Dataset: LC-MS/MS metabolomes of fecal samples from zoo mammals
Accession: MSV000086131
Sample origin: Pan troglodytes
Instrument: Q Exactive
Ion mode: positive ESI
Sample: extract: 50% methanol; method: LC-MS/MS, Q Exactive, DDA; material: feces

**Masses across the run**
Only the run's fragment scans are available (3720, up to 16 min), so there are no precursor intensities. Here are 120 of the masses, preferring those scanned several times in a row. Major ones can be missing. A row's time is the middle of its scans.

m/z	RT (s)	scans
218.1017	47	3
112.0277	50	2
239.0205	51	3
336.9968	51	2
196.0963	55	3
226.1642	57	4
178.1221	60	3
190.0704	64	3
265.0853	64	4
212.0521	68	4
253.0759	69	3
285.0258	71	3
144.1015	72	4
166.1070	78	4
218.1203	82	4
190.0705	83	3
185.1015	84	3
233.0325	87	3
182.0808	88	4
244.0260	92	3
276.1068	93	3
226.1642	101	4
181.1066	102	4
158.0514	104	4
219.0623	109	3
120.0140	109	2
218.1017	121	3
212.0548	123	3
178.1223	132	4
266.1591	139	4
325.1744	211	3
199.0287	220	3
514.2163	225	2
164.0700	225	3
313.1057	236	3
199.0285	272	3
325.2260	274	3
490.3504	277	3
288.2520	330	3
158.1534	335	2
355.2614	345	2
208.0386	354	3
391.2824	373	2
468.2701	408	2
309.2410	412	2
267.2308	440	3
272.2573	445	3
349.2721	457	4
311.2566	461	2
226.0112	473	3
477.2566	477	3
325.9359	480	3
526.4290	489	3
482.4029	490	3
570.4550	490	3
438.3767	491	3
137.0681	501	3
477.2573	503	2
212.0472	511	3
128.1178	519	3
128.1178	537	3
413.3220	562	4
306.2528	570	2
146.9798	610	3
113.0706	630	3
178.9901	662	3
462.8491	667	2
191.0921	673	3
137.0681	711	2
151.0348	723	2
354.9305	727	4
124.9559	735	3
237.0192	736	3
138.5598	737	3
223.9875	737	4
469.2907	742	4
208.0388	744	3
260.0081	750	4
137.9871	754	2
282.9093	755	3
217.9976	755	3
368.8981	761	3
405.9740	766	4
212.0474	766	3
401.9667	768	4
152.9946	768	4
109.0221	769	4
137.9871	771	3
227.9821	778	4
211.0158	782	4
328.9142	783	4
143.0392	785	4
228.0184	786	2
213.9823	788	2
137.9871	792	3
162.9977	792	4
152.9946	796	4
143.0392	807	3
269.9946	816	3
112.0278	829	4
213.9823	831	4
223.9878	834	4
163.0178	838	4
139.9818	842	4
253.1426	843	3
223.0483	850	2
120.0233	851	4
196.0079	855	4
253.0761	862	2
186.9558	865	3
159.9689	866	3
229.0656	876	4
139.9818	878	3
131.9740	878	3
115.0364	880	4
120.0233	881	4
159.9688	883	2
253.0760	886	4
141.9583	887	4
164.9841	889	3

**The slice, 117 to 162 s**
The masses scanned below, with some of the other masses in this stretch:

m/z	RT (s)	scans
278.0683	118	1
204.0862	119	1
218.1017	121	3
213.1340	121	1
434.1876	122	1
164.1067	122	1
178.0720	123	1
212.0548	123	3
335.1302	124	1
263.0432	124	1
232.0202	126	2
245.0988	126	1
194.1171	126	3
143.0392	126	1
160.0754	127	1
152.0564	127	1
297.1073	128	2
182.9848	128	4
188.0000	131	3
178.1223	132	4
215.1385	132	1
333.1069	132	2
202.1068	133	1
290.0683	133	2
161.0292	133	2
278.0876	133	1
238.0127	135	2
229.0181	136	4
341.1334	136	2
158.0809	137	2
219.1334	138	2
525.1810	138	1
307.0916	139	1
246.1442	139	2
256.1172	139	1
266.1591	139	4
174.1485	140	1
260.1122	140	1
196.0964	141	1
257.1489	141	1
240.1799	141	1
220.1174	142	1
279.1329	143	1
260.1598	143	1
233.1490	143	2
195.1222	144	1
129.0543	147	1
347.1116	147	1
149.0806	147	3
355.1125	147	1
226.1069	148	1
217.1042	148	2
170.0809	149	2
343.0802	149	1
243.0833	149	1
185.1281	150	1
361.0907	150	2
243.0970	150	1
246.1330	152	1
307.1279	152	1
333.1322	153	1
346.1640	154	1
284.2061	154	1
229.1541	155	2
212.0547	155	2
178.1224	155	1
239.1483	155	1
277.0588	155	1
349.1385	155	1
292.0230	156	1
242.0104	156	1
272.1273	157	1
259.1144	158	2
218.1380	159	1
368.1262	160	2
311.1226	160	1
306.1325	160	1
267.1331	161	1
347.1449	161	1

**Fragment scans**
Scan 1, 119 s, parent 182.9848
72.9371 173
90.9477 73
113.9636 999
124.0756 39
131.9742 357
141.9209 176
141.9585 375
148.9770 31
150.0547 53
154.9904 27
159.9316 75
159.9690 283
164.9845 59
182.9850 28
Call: Likely inorganic or metal-containing ion. (p = 0.80)

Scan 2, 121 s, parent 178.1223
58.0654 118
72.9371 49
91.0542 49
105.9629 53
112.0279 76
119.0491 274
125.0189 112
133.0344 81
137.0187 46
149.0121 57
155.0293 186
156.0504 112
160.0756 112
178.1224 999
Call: Best ion formula, uncertain: C11H16NO+.

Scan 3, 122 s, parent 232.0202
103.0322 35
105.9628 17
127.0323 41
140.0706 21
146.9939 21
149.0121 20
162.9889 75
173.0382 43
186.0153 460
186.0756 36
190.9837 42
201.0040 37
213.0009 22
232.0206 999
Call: Best ion formula, uncertain: C7H10N3O2S2+. This spectrum alone may not be enough to confirm it. (p = 0.82).
Peak assignments: 232.0206 = precursor | 186.0153 = C6H8N3S2+ (loss of CH2O2) | 173.0382 = C6H9N2O2S+ (loss of CHNS) | 162.9889 = C5H7O2S2+ (loss of C2H3N3) | 146.9939 = C5H7OS2+ (loss of C2H3N3O) | 140.0706 = C7H10NO2+ (loss of N2S2) | 127.0323 = C5H7N2S+ | 103.0322 = C3H7N2S+

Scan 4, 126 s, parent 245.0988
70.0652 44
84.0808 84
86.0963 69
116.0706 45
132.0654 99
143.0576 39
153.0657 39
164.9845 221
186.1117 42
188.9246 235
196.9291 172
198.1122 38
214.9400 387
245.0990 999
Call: Low-mass fragments fit 153.0657 C7H9N2O2+, 86.0963 C5H12N+. Often a marker: 86.0963 (leucine or isoleucine immonium); isomers are possible. Formula: undetermined. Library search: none.

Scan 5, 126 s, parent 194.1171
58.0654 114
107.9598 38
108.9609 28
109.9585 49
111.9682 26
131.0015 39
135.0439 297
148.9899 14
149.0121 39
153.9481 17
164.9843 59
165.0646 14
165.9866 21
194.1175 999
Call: Best ion formula, uncertain: C11H16NO2+. (p = 0.64).
Peak assignments: 194.1175 = precursor | 135.0439 = C8H7O2+ (loss of C3H9N) | 58.0654 = C3H8N+

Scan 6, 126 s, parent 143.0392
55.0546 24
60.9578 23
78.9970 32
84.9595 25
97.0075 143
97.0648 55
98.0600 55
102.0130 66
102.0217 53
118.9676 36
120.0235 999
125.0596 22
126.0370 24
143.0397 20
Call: Low-mass fragments fit 98.0600 C5H8NO+, 97.0648 C6H9O+. Formula: undetermined. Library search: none.

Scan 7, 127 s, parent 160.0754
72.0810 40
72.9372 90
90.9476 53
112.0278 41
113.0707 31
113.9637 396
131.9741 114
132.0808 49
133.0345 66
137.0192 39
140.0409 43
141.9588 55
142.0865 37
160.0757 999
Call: Best ion formula, uncertain: C10H10NO+. A better scan would help confirm this.

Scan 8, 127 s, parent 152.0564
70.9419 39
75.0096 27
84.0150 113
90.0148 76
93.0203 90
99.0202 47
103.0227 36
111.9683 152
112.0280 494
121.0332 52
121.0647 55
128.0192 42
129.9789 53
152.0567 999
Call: Best ion formula, uncertain: C5H6N5O+. This spectrum alone may not be enough to confirm it.

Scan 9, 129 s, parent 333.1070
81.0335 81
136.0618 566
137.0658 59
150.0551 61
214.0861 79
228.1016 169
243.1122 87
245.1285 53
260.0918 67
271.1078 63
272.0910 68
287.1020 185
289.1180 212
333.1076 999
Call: Best ion formula, uncertain: C16H17N2O6+. (p = 0.53).
Peak assignments: 333.1076 = precursor | 289.1180 = C15H17N2O4+ (loss of CO2) | 287.1020 = C15H15N2O4+ (loss of CH2O2) | 272.0910 = C15H14NO4+ (loss of CH3NO2) | 271.1078 = C15H15N2O3+ (loss of CH2O3) | 260.0918 = C14H14NO4+ (loss of C2H3NO2) | 245.1285 = C14H17N2O2+ (loss of C2O4) | 243.1122 = C14H15N2O2+ (loss of C2H2O4) | 228.1016 = C14H14NO2+ | 214.0861 = C13H12NO2+ | 150.0551 = C8H8NO2+ | 81.0335 = C5H5O+

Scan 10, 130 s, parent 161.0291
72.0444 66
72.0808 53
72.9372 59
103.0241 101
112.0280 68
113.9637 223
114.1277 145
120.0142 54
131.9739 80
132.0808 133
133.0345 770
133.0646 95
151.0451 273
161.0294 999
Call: Losses from the precursor: CO to 133.0345. Formula: undetermined. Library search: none.

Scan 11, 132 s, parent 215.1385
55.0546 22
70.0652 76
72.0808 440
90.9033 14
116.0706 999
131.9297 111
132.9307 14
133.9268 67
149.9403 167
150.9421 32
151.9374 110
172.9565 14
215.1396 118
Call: [M+H]+ of C10H18N2O3; probably Valylproline, CC(C)C(N)C(=O)N1CCCC1C(=O)O or a near isomer. (p = 0.74). Likely class: Carboxylic acids and derivatives.
Peak assignments: 215.1396 = precursor | 116.0706 = C5H10NO2+ (loss of C5H9NO) | 72.0808 = C4H10N+ | 70.0652 = C4H8N+

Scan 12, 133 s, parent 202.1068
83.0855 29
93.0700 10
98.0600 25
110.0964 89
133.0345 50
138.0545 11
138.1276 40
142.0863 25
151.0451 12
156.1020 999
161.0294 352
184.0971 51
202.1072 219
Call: Ion C9H16NO4+, likely [M+H]+ of C9H15NO4; structure open. (p = 0.80).
Peak assignments: 202.1072 = precursor | 184.0971 = C9H14NO3+ (loss of H2O) | 156.1020 = C8H14NO2+ (loss of CH2O2) | 110.0964 = C7H12N+ (loss of C2H4O4)

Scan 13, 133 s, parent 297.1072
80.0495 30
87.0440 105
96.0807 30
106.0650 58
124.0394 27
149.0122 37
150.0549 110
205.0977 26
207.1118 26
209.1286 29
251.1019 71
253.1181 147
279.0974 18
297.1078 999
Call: Tentatively O=C(O)CCCN=CC=C1C=C(C(=O)O)NC(C(=O)O)C1 (C13H16N2O6, [M+H]+). (p = 0.67).
Ranked candidates for C13H16N2O6 [M+H]+: O=C(O)CCCN=CC=C1C=C(C(=O)O)NC(C(=O)O)C1 (0.67) | O=C(O)CCC(N=CC=C1C=C(C(=O)O)NCC1)C(=O)O (0.05) | CCC(N=CC=C1C=C(C(=O)O)NC(C(=O)O)C1)C(=O)O (in silico) (0.03) | none of these (0.25)
Peak assignments: 297.1078 = precursor | 279.0974 = C13H15N2O5+ (loss of H2O) | 253.1181 = C12H17N2O4+ (loss of CO2) | 251.1019 = C12H15N2O4+ (loss of CH2O2) | 209.1286 = C11H17N2O2+ (loss of C2O4) | 207.1118 = C11H15N2O2+ (loss of C2H2O4) | 205.0977 = C11H13N2O2+ (loss of C2H4O4) | 150.0549 = C8H8NO2+ | 124.0394 = C6H6NO2+ | 106.0650 = C7H8N+ | 96.0807 = C6H10N+ | 87.0440 = C4H7O2+ | 80.0495 = C5H6N+

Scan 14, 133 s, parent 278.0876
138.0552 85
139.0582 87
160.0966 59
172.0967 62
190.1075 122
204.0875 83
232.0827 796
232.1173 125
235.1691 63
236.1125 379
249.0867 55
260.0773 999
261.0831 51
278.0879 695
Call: Best ion formula, uncertain: C11H12N5O4+. (p = 0.60).
Peak assignments: 278.0879 = precursor | 260.0773 = C11H10N5O3+ (loss of H2O) | 232.0827 = C10H10N5O2+ (loss of CH2O2) | 204.0875 = C9H10N5O+ (loss of C2H2O3) | 138.0552 = C7H8NO2+

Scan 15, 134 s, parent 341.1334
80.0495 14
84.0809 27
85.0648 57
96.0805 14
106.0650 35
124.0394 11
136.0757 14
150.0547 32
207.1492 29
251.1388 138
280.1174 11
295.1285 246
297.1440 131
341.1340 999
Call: Ion C15H21N2O7+, likely [M+H]+ of C15H20N2O7; structure open. (p = 0.84).
Peak assignments: 341.1340 = precursor | 297.1440 = C14H21N2O5+ (loss of CO2) | 295.1285 = C14H19N2O5+ (loss of CH2O2) | 280.1174 = C14H18NO5+ (loss of CH3NO2) | 251.1388 = C13H19N2O3+ (loss of C2H2O4) | 207.1492 = C12H19N2O+ | 150.0547 = C8H8NO2+ | 136.0757 = C8H10NO+ | 124.0394 = C6H6NO2+ | 106.0650 = C7H8N+ | 96.0805 = C6H10N+ | 85.0648 = C5H9O+ | 84.0809 = C5H10N+ | 80.0495 = C5H6N+

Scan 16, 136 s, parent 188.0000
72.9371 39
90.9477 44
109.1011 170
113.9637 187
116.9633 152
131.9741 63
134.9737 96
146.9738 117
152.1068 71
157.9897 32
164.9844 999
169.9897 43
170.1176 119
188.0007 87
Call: Likely inorganic or metal-containing ion. (p = 0.80)

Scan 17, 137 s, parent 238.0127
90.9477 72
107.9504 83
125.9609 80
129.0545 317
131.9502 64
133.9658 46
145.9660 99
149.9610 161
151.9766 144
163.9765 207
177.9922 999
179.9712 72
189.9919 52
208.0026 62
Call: Likely inorganic or metal-containing ion. (p = 0.80)

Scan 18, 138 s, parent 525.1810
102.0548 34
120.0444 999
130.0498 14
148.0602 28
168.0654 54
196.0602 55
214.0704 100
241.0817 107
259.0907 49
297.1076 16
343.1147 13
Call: Tentatively Nc1ccc(C(=O)NC(CCC(=O)NC(CCC(=O)NC(CCC(=O)O)C(=O)O)C(=O)O)C(=O)O)cc1 (C22H28N4O11, [M+H]+). (p = 0.70).
Ranked candidates for C22H28N4O11 [M+H]+: Nc1ccc(C(=O)NC(CCC(=O)NC(CCC(=O)NC(CCC(=O)O)C(=O)O)C(=O)O)C(=O)O)cc1 (0.70) | none of these (0.30)
Peak assignments: 241.0817 = C10H13N2O5+ | 214.0704 = C9H12NO5+ | 196.0602 = C9H10NO4+ | 168.0654 = C8H10NO3+ | 120.0444 = C7H6NO+

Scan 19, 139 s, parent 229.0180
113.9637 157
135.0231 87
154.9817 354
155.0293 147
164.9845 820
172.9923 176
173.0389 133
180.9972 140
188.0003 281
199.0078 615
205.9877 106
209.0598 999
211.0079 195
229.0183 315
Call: Likely iron adduct ion: FeC5H17O4S+. A better scan would help confirm this. (p = 0.87)

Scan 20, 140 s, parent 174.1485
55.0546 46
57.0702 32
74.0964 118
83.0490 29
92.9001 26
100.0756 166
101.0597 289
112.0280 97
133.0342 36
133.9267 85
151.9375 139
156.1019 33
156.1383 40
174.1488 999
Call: Losses from the precursor: H2O to 156.1383. Low-mass fragments fit 156.1383 C9H18NO+, 101.0597 C5H9O2+, 100.0756 C5H10NO+, 74.0964 C4H12N+, 57.0702 C4H9+, 55.0546 C4H7+. Formula: undetermined. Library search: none.

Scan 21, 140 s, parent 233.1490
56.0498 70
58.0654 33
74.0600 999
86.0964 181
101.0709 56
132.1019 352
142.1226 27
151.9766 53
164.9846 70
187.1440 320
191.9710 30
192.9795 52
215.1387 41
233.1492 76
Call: Ion C10H21N2O4+, likely [M+H]+ of C10H20N2O4; structure open. (p = 0.97). Likely class: Carboxylic acids and derivatives.
Peak assignments: 233.1492 = precursor | 215.1387 = C10H19N2O3+ (loss of H2O) | 187.1440 = C9H19N2O2+ (loss of CH2O2) | 132.1019 = C6H14NO2+ | 101.0709 = C4H9N2O+ | 86.0964 = C5H12N+ | 74.0600 = C3H8NO+ | 56.0498 = C3H6N+

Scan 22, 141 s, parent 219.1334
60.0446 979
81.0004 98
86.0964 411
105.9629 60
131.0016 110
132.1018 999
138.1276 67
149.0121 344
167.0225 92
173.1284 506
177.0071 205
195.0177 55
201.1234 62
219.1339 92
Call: [M+H]+ of C9H18N2O4. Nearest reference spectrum Serylleucine, CC(C)CC(NC(=O)C(N)CO)C(=O)O; the fit is partial, so an isomer is as likely.
Peak assignments: 219.1339 = precursor | 201.1234 = C9H17N2O3+ (loss of H2O) | 173.1284 = C8H17N2O2+ (loss of CH2O2) | 132.1018 = C6H14NO2+ (loss of C3H5NO2) | 86.0964 = C5H12N+ | 60.0446 = C2H6NO+

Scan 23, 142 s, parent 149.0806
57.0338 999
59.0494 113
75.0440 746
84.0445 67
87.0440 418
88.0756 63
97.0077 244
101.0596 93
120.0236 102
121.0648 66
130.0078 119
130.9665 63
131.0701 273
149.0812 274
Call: Ion formula C6H13O4+; adduct and structure open. (p = 0.99).
Peak assignments: 149.0812 = precursor | 131.0701 = C6H11O3+ (loss of H2O) | 101.0596 = C5H9O2+ (loss of CH4O2) | 87.0440 = C4H7O2+ (loss of C2H6O2) | 75.0440 = C3H7O2+ (loss of C3H6O2) | 59.0494 = C3H7O+ (loss of C3H6O3) | 57.0338 = C3H5O+ (loss of C3H8O3)

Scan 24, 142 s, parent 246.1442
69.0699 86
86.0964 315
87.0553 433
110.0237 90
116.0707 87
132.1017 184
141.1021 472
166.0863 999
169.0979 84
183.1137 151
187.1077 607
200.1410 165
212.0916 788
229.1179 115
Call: Ion C10H20N3O4+, likely [M+H]+ of C10H19N3O4; structure open. (p = 0.97). Likely class: Carboxylic acids and derivatives.
Ranked candidates for C10H19N3O4 [M+H]+: Asparaginyl-Isoleucine, CCC(C)C(NC(=O)C(N)CC(N)=O)C(=O)O (0.18) | Asn-Leu, CC(C)CC(NC(=O)C(N)CC(N)=O)C(=O)O (0.04) | none of these (0.78)
Peak assignments: 229.1179 = C10H17N2O4+ (loss of NH3) | 187.1077 = C8H15N2O3+ (loss of C2H5NO) | 169.0979 = C8H13N2O2+ (loss of C2H7NO2) | 166.0863 = C9H12NO2+ | 141.1021 = C7H13N2O+ | 132.1017 = C6H14NO2+ | 116.0707 = C5H10NO2+ | 110.0237 = C5H4NO2+ | 87.0553 = C3H7N2O+ | 86.0964 = C5H12N+ | 69.0699 = C5H9+

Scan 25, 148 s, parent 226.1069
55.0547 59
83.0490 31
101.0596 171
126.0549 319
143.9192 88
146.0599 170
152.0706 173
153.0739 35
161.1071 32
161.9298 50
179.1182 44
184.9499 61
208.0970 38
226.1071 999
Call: Ion formula C11H16NO4+; adduct and structure open. (p = 0.97).
Peak assignments: 226.1071 = precursor | 208.0970 = C11H14NO3+ (loss of H2O) | 152.0706 = C8H10NO2+ (loss of C3H6O2) | 146.0599 = C9H8NO+ | 126.0549 = C6H8NO2+ | 101.0596 = C5H9O2+ | 83.0490 = C5H7O+ | 55.0547 = C4H7+

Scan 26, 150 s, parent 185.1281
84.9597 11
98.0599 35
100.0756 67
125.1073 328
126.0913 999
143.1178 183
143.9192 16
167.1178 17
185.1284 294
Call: Ion formula C9H17N2O2+; adduct and structure open. (p = 1.00). Likely class: Pyrrolidines.
Peak assignments: 185.1284 = precursor | 143.1178 = C7H15N2O+ (loss of C2H2O) | 126.0913 = C7H12NO+ (loss of C2H5NO) | 125.1073 = C7H13N2+ (loss of C2H4O2) | 100.0756 = C5H10NO+ (loss of C4H7NO)

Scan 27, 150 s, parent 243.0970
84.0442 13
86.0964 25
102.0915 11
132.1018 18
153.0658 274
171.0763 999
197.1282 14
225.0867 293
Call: Ion formula C10H15N2O5+; adduct and structure open. (p = 0.94).
Peak assignments: 225.0867 = C10H13N2O4+ (loss of H2O) | 171.0763 = C7H11N2O3+ (loss of C3H4O2) | 153.0658 = C7H9N2O2+ (loss of C3H6O3)

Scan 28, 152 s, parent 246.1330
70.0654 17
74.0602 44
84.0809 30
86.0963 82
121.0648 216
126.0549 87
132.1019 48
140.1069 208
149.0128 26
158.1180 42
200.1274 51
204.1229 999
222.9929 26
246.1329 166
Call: Ion C11H20NO5+, likely [M+H]+ of C11H19NO5; structure open. (p = 0.87). Likely class: Carboxylic acids and derivatives.
Peak assignments: 246.1329 = precursor | 204.1229 = C9H18NO4+ (loss of C2H2O) | 200.1274 = C10H18NO3+ (loss of CH2O2) | 158.1180 = C8H16NO2+ (loss of C3H4O3) | 140.1069 = C8H14NO+ | 132.1019 = C6H14NO2+ | 126.0549 = C6H8NO2+ | 121.0648 = C8H9O+ | 86.0963 = C5H12N+ | 74.0602 = C3H8NO+

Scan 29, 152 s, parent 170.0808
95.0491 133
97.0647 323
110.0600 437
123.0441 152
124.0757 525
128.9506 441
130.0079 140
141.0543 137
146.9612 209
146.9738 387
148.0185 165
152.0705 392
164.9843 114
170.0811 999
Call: Ion formula C8H12NO3+; adduct and structure open. (p = 0.98).
Peak assignments: 170.0811 = precursor | 152.0705 = C8H10NO2+ (loss of H2O) | 141.0543 = C7H9O3+ (loss of CH3N) | 124.0757 = C7H10NO+ (loss of CH2O2) | 123.0441 = C7H7O2+ (loss of CH5NO) | 110.0600 = C6H8NO+ (loss of C2H4O2) | 97.0647 = C6H9O+ (loss of C2H3NO2) | 95.0491 = C6H7O+ (loss of C2H5NO2)

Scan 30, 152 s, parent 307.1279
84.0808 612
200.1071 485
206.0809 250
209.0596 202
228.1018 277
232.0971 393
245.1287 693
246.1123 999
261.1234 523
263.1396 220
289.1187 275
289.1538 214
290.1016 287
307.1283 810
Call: Ion C15H19N2O5+, likely [M+H]+ of C15H18N2O5; structure open. (p = 0.82).
Peak assignments: 307.1283 = precursor | 290.1016 = C15H16NO5+ (loss of NH3) | 289.1187 = C15H17N2O4+ (loss of H2O) | 263.1396 = C14H19N2O3+ (loss of CO2) | 261.1234 = C14H17N2O3+ (loss of CH2O2) | 246.1123 = C14H16NO3+ (loss of CH3NO2) | 245.1287 = C14H17N2O2+ (loss of CH2O3) | 232.0971 = C13H14NO3+ (loss of C2H5NO2) | 228.1018 = C14H14NO2+ (loss of CH5NO3) | 209.0596 = C14H9O2+ | 206.0809 = C11H12NO3+ | 200.1071 = C13H14NO+ | 84.0808 = C5H10N+

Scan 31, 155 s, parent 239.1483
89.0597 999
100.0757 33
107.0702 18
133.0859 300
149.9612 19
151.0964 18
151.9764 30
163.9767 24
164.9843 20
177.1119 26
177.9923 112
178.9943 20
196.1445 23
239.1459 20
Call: Ion formula C10H23O6+; adduct and structure open. Possibly formed in the source. (p = 1.00).
Peak assignments: 133.0859 = C6H13O3+ | 89.0597 = C4H9O2+

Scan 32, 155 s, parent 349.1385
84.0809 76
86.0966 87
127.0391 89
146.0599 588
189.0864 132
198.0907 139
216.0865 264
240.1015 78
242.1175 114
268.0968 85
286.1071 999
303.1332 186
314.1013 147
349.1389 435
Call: Ion C17H21N2O6+, likely [M+H]+ of C17H20N2O6; structure open. (p = 0.95).
Peak assignments: 349.1389 = precursor | 314.1013 = C17H16NO5+ (loss of H2O + NH3) | 303.1332 = C16H19N2O4+ (loss of CH2O2) | 286.1071 = C16H16NO4+ (loss of CH5NO2) | 268.0968 = C16H14NO3+ | 242.1175 = C15H16NO2+ | 240.1015 = C15H14NO2+ | 216.0865 = C9H14NO5+ | 198.0907 = C13H12NO+ | 189.0864 = C7H13N2O4+ | 146.0599 = C9H8NO+ | 127.0391 = C6H7O3+ | 86.0966 = C5H12N+ | 84.0809 = C5H10N+

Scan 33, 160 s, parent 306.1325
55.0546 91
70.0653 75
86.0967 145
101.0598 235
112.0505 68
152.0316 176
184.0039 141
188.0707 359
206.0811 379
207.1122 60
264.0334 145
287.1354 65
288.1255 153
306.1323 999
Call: Best ion formula, uncertain: C16H20NO5+. (p = 0.76).
Peak assignments: 306.1323 = precursor | 206.0811 = C11H12NO3+ | 188.0707 = C11H10NO2+ | 101.0598 = C5H9O2+ | 86.0967 = C5H12N+ | 70.0653 = C4H8N+ | 55.0546 = C4H7+

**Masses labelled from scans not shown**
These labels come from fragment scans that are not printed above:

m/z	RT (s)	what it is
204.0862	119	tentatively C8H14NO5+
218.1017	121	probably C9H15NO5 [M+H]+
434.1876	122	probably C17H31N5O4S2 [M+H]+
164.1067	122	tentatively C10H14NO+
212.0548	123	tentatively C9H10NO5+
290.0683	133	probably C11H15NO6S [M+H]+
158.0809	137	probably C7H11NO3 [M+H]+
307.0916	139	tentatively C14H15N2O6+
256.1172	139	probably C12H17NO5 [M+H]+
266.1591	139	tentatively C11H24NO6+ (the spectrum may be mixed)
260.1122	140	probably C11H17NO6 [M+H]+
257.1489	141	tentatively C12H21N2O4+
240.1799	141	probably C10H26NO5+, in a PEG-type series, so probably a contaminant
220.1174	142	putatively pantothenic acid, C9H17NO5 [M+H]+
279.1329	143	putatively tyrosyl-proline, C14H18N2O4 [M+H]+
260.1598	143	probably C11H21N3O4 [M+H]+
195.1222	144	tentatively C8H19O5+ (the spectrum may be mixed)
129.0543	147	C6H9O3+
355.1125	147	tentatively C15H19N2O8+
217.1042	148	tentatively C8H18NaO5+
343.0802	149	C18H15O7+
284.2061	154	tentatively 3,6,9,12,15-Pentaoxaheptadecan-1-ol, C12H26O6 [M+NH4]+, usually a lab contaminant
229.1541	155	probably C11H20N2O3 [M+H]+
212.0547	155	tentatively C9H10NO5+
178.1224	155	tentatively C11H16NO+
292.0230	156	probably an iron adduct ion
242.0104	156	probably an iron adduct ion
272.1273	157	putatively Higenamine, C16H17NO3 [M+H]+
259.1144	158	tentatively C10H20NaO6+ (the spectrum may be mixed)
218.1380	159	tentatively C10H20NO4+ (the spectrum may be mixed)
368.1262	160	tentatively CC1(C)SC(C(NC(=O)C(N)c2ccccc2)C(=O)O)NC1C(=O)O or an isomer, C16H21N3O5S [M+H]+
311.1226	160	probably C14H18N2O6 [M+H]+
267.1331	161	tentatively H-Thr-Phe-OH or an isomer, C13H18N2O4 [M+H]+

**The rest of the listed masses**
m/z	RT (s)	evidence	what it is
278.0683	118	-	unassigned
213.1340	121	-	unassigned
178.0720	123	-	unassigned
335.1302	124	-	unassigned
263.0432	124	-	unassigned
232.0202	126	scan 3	tentatively C7H10N3O2S2+
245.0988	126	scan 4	unassigned
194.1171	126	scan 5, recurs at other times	tentatively C11H16NO2+ (perhaps background, or a peak's tail)
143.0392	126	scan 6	unassigned
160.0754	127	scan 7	tentatively C10H10NO+
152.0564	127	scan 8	tentatively C5H6N5O+
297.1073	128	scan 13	tentatively O=C(O)CCCN=CC=C1C=C(C(=O)O)NC(C(=O)O)C1, C13H16N2O6 [M+H]+
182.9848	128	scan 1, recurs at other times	probably an inorganic or metal-containing ion (perhaps background, or a peak's tail)
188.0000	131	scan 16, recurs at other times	probably an inorganic or metal-containing ion (perhaps background, or a peak's tail)
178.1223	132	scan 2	tentatively C11H16NO+
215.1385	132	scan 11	likely Valylproline or an isomer, C10H18N2O3 [M+H]+
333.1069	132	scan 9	tentatively C16H17N2O6+
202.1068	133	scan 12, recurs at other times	probably C9H15NO4 [M+H]+ (perhaps background, or a peak's tail)
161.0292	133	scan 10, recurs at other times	unassigned (perhaps background, or a peak's tail)
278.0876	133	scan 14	tentatively C11H12N5O4+
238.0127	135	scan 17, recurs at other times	probably an inorganic or metal-containing ion (perhaps background, or a peak's tail)
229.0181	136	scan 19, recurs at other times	probably an iron adduct ion (perhaps background, or a peak's tail)
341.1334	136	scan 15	probably C15H20N2O7 [M+H]+
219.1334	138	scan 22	tentatively Serylleucine or an isomer, C9H18N2O4 [M+H]+
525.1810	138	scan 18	tentatively Nc1ccc(C(=O)NC(CCC(=O)NC(CCC(=O)NC(CCC(=O)O)C(=O)O)C(=O)O)C(=O)O)cc1, C22H28N4O11 [M+H]+
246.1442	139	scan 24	probably C10H19N3O4 [M+H]+
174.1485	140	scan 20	unassigned
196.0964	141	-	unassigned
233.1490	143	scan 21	probably C10H20N2O4 [M+H]+
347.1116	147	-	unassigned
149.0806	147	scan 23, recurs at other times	C6H13O4+ (perhaps background, or a peak's tail)
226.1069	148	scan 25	C11H16NO4+
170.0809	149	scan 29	C8H12NO3+
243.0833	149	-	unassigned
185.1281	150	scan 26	C9H17N2O2+
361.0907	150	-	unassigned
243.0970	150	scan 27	C10H15N2O5+
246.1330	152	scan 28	probably C11H19NO5 [M+H]+
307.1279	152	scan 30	probably C15H18N2O5 [M+H]+
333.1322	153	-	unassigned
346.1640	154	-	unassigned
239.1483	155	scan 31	C10H23O6+
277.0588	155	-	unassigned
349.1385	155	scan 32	probably C17H20N2O6 [M+H]+
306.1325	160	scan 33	tentatively C16H20NO5+
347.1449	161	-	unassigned